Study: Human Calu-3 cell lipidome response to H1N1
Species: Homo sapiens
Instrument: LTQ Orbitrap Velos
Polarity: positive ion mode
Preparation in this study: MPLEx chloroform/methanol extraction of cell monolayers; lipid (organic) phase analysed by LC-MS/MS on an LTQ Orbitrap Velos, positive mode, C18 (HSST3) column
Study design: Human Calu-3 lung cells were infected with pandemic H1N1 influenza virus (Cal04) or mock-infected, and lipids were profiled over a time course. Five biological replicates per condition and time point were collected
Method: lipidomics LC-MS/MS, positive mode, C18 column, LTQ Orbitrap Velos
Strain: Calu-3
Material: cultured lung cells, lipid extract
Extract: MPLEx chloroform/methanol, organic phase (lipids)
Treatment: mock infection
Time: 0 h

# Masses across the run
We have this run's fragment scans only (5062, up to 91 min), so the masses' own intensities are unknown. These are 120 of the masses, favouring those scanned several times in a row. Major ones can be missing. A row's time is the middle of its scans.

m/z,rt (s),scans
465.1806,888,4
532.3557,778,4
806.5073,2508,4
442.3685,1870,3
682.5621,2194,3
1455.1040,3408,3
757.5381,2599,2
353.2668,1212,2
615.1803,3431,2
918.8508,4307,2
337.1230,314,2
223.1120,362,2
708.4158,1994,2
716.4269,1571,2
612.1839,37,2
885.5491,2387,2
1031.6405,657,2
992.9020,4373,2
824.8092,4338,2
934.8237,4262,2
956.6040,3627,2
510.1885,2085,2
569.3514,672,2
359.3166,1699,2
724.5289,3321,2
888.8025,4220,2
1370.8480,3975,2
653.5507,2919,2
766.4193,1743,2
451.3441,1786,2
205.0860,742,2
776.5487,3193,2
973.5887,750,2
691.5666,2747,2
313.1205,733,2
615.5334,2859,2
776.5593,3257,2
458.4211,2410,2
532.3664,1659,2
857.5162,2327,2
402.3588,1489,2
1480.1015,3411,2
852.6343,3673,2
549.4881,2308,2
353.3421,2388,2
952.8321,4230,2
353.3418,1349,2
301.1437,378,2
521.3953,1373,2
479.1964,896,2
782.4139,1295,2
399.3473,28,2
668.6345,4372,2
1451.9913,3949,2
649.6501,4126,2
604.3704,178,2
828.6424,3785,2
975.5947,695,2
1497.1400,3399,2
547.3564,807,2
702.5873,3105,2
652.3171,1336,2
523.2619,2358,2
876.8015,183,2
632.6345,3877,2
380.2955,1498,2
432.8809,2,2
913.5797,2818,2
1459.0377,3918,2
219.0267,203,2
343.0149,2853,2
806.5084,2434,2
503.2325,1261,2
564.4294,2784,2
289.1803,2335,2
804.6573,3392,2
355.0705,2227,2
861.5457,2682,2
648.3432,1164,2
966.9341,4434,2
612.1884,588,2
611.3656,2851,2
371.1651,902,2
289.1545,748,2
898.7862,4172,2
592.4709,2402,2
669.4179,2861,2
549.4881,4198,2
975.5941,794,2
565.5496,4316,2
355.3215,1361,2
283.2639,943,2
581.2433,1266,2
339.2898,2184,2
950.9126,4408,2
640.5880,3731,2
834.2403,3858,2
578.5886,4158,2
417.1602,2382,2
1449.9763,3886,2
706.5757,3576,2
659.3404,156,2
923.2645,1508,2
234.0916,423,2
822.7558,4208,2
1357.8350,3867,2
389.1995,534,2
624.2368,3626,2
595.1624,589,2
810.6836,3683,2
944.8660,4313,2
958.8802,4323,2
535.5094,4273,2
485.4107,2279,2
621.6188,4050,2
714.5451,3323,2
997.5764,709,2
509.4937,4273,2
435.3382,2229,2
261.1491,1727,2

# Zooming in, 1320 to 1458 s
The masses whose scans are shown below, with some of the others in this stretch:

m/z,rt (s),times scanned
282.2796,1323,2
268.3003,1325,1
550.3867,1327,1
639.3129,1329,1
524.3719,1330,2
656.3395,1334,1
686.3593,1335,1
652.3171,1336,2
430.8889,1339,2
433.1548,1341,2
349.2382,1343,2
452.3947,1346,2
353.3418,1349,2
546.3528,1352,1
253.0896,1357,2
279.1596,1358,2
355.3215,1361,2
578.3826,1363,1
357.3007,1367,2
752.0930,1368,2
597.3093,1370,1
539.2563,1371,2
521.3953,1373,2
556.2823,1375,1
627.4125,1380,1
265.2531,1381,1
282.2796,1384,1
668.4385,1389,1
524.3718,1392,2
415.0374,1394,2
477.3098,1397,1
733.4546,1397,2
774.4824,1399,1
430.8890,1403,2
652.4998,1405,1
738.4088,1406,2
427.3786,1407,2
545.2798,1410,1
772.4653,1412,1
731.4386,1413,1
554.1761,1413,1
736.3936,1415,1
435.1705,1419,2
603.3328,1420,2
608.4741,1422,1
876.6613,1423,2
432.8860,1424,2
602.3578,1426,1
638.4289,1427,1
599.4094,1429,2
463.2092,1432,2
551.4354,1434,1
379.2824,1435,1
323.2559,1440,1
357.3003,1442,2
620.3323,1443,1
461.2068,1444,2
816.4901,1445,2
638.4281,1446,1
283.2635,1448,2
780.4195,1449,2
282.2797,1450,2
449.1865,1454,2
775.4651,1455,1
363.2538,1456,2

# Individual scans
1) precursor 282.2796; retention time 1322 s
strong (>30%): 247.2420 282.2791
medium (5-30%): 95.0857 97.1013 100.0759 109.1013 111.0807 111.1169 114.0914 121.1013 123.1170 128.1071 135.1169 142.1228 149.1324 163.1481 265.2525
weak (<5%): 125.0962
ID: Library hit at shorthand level: FA 18:1 amide | C18H35NO | [M+H]+. Double-bond position and branching are not determined.
Peaks: m/z 282.2791 C18H36NO+ (precursor); m/z 265.2525 C18H33O+ loss of NH3; m/z 247.2420 C18H31+ loss of H2O + NH3; m/z 149.1324 C11H17+; m/z 142.1228 C8H16NO+; m/z 135.1169 C10H15+; m/z 128.1071 C7H14NO+; m/z 125.0962 C8H13O+; m/z 123.1170 C9H15+; m/z 121.1013 C9H13+; m/z 114.0914 C6H12NO+; m/z 111.1169 C8H15+; m/z 111.0807 C7H11O+; m/z 109.1013 C8H13+; m/z 100.0759 C5H10NO+; m/z 97.1013 C7H13+; m/z 95.0857 C7H11+

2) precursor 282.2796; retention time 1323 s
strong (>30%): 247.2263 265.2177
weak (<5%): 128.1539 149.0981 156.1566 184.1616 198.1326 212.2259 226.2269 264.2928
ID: Ion formula probably C18H36NO+. This scan alone may not settle the call. Much of the strong signal is not assigned to this ion.

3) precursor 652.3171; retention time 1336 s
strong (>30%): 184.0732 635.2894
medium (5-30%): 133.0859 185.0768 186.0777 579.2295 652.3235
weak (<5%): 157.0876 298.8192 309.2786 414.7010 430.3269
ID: Neutral losses: NH3 to 635.2894. By mass alone: 133.0859 C6H13O3+.

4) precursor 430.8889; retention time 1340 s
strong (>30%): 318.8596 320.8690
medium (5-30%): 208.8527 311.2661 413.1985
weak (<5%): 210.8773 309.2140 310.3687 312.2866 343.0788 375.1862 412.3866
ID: Reads as inorganic or metal-containing ion. This scan alone may not settle the call.

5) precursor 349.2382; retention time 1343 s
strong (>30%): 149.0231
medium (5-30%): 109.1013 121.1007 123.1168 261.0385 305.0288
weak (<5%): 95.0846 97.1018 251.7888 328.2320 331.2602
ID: Formula candidates: C21H33O4+, score 0.74. The first would be C21H32O4 as [M+H]+. Under C21H33O4+: fragments: 149.0231 C8H5O3+, 123.1168 C9H15+, 121.1007 C9H13+, 109.1013 C8H13+.

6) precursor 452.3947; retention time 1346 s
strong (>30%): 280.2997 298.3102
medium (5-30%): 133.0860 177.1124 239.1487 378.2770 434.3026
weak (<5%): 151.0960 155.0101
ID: Ion formula probably C24H54NO6+.

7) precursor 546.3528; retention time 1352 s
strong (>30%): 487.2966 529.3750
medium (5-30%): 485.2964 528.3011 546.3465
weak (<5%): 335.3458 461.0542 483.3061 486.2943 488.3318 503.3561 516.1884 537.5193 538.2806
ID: Composition C26H54NNaO7P+; not identified further. This scan alone may not settle the call. Much of the strong signal is not assigned to this ion.

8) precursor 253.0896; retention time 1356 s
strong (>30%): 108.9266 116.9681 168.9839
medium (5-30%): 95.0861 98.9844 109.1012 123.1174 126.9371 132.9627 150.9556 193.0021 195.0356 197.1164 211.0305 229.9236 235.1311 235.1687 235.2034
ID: By mass alone: 123.1174 C9H15+, 109.1012 C8H13+, 95.0861 C7H11+.

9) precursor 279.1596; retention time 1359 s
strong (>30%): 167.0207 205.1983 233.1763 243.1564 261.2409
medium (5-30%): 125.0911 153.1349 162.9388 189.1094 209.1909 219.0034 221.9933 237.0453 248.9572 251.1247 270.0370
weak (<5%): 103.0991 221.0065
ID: Composition C16H23O4+; not identified further. This scan alone may not settle the call. Much of the strong signal is not assigned to this ion.

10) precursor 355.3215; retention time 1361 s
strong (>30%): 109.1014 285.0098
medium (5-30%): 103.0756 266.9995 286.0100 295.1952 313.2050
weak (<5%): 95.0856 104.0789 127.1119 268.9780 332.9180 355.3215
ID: By mass alone: 109.1014 C8H13+, 103.0756 C5H11O2+.

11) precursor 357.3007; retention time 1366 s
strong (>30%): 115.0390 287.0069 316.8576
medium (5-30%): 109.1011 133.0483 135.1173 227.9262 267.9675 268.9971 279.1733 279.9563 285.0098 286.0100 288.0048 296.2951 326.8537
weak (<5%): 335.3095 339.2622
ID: Ion formula probably C21H41O4+. This scan alone may not settle the call.

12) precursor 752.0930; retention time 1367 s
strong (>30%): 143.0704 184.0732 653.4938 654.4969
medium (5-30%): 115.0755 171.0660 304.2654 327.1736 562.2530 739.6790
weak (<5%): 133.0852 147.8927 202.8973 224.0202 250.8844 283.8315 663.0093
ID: By mass alone: 143.0704 C7H11O3+, 115.0755 C6H11O2+.

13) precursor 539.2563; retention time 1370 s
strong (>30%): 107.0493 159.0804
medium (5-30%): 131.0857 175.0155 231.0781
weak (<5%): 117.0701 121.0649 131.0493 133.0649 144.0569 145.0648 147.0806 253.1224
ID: By mass alone: 131.0857 C10H11+, 107.0493 C7H7O+. Formula candidates: C31H40O6P+, score 0.45.

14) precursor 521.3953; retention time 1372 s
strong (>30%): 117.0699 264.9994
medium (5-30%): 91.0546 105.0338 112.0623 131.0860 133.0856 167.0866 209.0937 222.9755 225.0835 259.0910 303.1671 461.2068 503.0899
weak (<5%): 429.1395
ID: By mass alone: 131.0860 C10H11+, 117.0699 C9H9+, 91.0546 C7H7+. Possible markers: 91.0546 (benzyl or tropylium).

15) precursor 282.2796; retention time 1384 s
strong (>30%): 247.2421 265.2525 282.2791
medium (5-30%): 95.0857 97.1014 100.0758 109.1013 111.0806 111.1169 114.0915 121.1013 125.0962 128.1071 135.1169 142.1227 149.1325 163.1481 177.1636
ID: FA 18:1 amide, C18H35NO, [M+H]+ (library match). Double-bond position and branching are not determined.
Peaks: m/z 282.2791 C18H36NO+ (precursor); m/z 265.2525 C18H33O+ loss of NH3; m/z 247.2421 C18H31+ loss of H2O + NH3; m/z 149.1325 C11H17+; m/z 142.1227 C8H16NO+; m/z 135.1169 C10H15+; m/z 128.1071 C7H14NO+; m/z 125.0962 C8H13O+; m/z 121.1013 C9H13+; m/z 114.0915 C6H12NO+; m/z 111.1169 C8H15+; m/z 111.0806 C7H11O+; m/z 109.1013 C8H13+; m/z 100.0758 C5H10NO+; m/z 97.1014 C7H13+; m/z 95.0857 C7H11+

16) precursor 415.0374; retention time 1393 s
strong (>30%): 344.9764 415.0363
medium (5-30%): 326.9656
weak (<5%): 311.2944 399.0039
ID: Reads as inorganic or metal-containing ion.

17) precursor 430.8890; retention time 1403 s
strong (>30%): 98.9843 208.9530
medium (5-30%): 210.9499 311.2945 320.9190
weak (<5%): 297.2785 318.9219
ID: Reads as inorganic or metal-containing ion.

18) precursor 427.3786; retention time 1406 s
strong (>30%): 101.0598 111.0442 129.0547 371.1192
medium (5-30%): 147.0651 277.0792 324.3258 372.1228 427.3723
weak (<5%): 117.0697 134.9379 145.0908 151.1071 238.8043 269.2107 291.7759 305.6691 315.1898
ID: Likely formula C26H50O4 ([M+H]+, ion C26H51O4+). Class: Fatty Acyls.
Peaks: m/z 269.2107 C16H29O3+; m/z 147.0651 C6H11O4+; m/z 129.0547 C6H9O3+; m/z 117.0697 C9H9+; m/z 111.0442 C6H7O2+; m/z 101.0598 C5H9O2+
Ranked candidates for C26H50O4 [M+H]+: bis(8-methylnonyl) hexanedioate, CC(C)CCCCCCCOC(=O)CCCCC(=O)OCCCCCCCC(C)C: 0.21; didecyl hexanedioate, CCCCCCCCCCOC(=O)CCCCC(=O)OCCCCCCCCCC: 0.08; bis(5-methyl-2-propan-2-ylhexyl) hexanedioate, CC(C)CCC(COC(=O)CCCCC(=O)OCC(CCC(C)C)C(C)C)C(C)C: 0.03; not listed: 0.68

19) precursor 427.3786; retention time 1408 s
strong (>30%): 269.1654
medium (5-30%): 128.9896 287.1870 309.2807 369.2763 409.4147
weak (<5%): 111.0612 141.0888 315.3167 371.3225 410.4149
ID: Composition C26H51O4+; not identified further. This scan alone may not settle the call. Much of the strong signal is not assigned to this ion.

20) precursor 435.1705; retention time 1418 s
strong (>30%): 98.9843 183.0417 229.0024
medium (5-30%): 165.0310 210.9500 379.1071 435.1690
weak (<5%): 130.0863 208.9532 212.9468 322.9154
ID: Likely formula C19H32O7P2 ([M+H]+, ion C19H33O7P2+).
Peaks: m/z 435.1690 C19H33O7P2+ (precursor); m/z 379.1071 C15H25O7P2+ loss of C4H8; m/z 229.0024 C5H11O6P2+; m/z 165.0310 C5H10O4P+; m/z 98.9843 H4O4P+
Ranked candidates for C19H32O7P2 [M+H]+: CC(C)(C)c1ccc(OP2OCC(CO)(COP(O)O)CO2)c(C(C)(C)C)c1 (in silico): 0.18; not listed: 0.82

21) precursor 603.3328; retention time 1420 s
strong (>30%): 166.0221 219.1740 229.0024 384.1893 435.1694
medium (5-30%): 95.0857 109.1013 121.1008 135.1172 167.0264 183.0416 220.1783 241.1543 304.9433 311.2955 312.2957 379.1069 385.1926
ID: By mass alone: 135.1172 C10H15+, 121.1008 C9H13+, 109.1013 C8H13+, 95.0857 C7H11+.

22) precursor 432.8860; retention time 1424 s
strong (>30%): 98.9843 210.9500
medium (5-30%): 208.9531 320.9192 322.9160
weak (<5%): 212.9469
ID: Reads as inorganic or metal-containing ion.

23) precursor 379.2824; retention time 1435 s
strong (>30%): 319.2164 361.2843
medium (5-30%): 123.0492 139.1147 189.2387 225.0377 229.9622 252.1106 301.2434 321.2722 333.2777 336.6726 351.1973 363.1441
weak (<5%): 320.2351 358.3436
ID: Composition C21H40NaO4+; not identified further. Another ion of the same compound would help confirm this.

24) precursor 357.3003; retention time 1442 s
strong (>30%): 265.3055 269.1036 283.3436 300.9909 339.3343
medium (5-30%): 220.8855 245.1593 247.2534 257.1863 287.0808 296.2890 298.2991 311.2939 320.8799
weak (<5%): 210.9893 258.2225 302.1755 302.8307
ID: Composition C21H41O4+; not identified further. This scan alone may not settle the call.

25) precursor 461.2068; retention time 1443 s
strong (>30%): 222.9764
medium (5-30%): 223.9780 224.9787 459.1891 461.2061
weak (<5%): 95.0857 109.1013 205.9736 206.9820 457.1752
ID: Formula candidates: C18H39O9P2+, score 0.17.

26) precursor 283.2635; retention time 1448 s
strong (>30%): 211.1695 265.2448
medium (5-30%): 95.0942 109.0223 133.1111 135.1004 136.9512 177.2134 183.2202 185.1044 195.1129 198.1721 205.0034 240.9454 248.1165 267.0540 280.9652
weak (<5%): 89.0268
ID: Likely formula C18H34O2 ([M+H]+, ion C18H35O2+).

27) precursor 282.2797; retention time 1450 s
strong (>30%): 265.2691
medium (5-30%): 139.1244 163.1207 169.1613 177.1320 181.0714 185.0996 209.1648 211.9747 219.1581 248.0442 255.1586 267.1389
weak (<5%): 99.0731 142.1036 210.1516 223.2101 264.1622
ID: Composition C18H36NO+; not identified further.

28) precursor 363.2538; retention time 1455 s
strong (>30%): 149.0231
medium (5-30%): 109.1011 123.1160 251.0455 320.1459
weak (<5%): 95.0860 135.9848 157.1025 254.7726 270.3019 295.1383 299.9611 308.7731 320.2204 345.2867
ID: [M+H]+ of C22H34O4; a weak lead is Diheptyl phthalate, CCCCCCCOC(=O)c1ccccc1C(=O)OCCCCCCC or something close to it. This scan alone may not settle the call.
Peaks: m/z 149.0231 C8H5O3+; m/z 123.1160 C9H15+; m/z 109.1011 C8H13+
Ranked candidates for C22H34O4 [M+H]+: Diheptyl phthalate, CCCCCCCOC(=O)c1ccccc1C(=O)OCCCCCCC: 0.24; Diisoheptyl phthalate, CC(C)CCCCOC(=O)c1ccccc1C(=O)OCCCCC(C)C: 0.06; not listed: 0.70

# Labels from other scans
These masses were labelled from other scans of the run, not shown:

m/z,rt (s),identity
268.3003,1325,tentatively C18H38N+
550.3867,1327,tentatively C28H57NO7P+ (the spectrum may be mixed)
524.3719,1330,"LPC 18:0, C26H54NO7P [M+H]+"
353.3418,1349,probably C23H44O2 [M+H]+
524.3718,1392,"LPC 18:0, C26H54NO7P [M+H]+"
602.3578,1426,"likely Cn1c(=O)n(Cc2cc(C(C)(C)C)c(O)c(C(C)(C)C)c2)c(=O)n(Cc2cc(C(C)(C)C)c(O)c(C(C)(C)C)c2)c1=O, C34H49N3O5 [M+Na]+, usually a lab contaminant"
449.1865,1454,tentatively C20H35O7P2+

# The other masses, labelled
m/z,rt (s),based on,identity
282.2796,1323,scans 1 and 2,"putatively FA 18:1 amide, C18H35NO [M+H]+, usually a lab contaminant"
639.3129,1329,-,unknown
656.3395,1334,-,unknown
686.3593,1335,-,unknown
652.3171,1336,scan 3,unknown
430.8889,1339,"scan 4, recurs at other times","probably an inorganic or metal-containing ion (perhaps background, or a peak's tail)"
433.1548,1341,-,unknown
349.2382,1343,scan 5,unknown
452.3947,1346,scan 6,tentatively C24H54NO6+
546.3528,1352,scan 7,probably C26H54NNaO7P+ (the spectrum may be mixed)
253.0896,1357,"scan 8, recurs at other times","unknown (perhaps background, or a peak's tail)"
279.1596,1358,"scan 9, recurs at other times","probably C16H23O4+ (the spectrum may be mixed) (perhaps background, or a peak's tail)"
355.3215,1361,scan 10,unknown
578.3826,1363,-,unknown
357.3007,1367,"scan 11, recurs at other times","tentatively C21H41O4+ (perhaps background, or a peak's tail)"
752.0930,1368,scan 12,unknown
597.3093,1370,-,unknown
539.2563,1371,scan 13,unknown
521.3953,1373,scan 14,unknown
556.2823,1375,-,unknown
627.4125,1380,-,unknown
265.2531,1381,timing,"probably [M+H-NH3]+ of the molecule that gives 282.2796 (putatively FA 18:1 amide), usually a lab contaminant"
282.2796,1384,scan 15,"putatively FA 18:1 amide, C18H35NO [M+H]+, usually a lab contaminant"
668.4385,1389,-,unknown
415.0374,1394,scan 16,probably an inorganic or metal-containing ion
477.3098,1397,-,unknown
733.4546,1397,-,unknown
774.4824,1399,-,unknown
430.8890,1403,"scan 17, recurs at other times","probably an inorganic or metal-containing ion (perhaps background, or a peak's tail)"
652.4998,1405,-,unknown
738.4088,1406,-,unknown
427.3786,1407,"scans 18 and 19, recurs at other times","probably C26H50O4 [M+H]+ (perhaps background, or a peak's tail)"
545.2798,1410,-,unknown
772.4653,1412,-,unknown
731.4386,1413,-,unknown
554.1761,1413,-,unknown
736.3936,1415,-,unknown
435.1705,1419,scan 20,probably C19H32O7P2 [M+H]+
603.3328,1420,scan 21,unknown
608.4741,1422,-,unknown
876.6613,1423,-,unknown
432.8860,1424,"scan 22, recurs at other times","probably an inorganic or metal-containing ion (perhaps background, or a peak's tail)"
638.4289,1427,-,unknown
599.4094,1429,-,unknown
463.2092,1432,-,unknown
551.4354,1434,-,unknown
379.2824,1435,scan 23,probably C21H40NaO4+
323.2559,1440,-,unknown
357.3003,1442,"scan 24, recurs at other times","probably C21H41O4+ (perhaps background, or a peak's tail)"
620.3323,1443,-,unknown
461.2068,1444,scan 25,unknown
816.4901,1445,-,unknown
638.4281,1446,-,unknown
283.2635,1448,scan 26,probably C18H34O2 [M+H]+
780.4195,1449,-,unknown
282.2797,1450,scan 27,probably C18H36NO+
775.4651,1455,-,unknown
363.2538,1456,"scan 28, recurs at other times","tentatively Diheptyl phthalate or an isomer, C22H34O4 [M+H]+, usually a lab contaminant (perhaps background, or a peak's tail)"

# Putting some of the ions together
- At 1384 s, 2 masses probably come from one molecule, putatively FA 18:1 amide (C18H35NO), usually a lab contaminant: 282.2796 [M+H]+ and 265.2531 [M+H-NH3]+.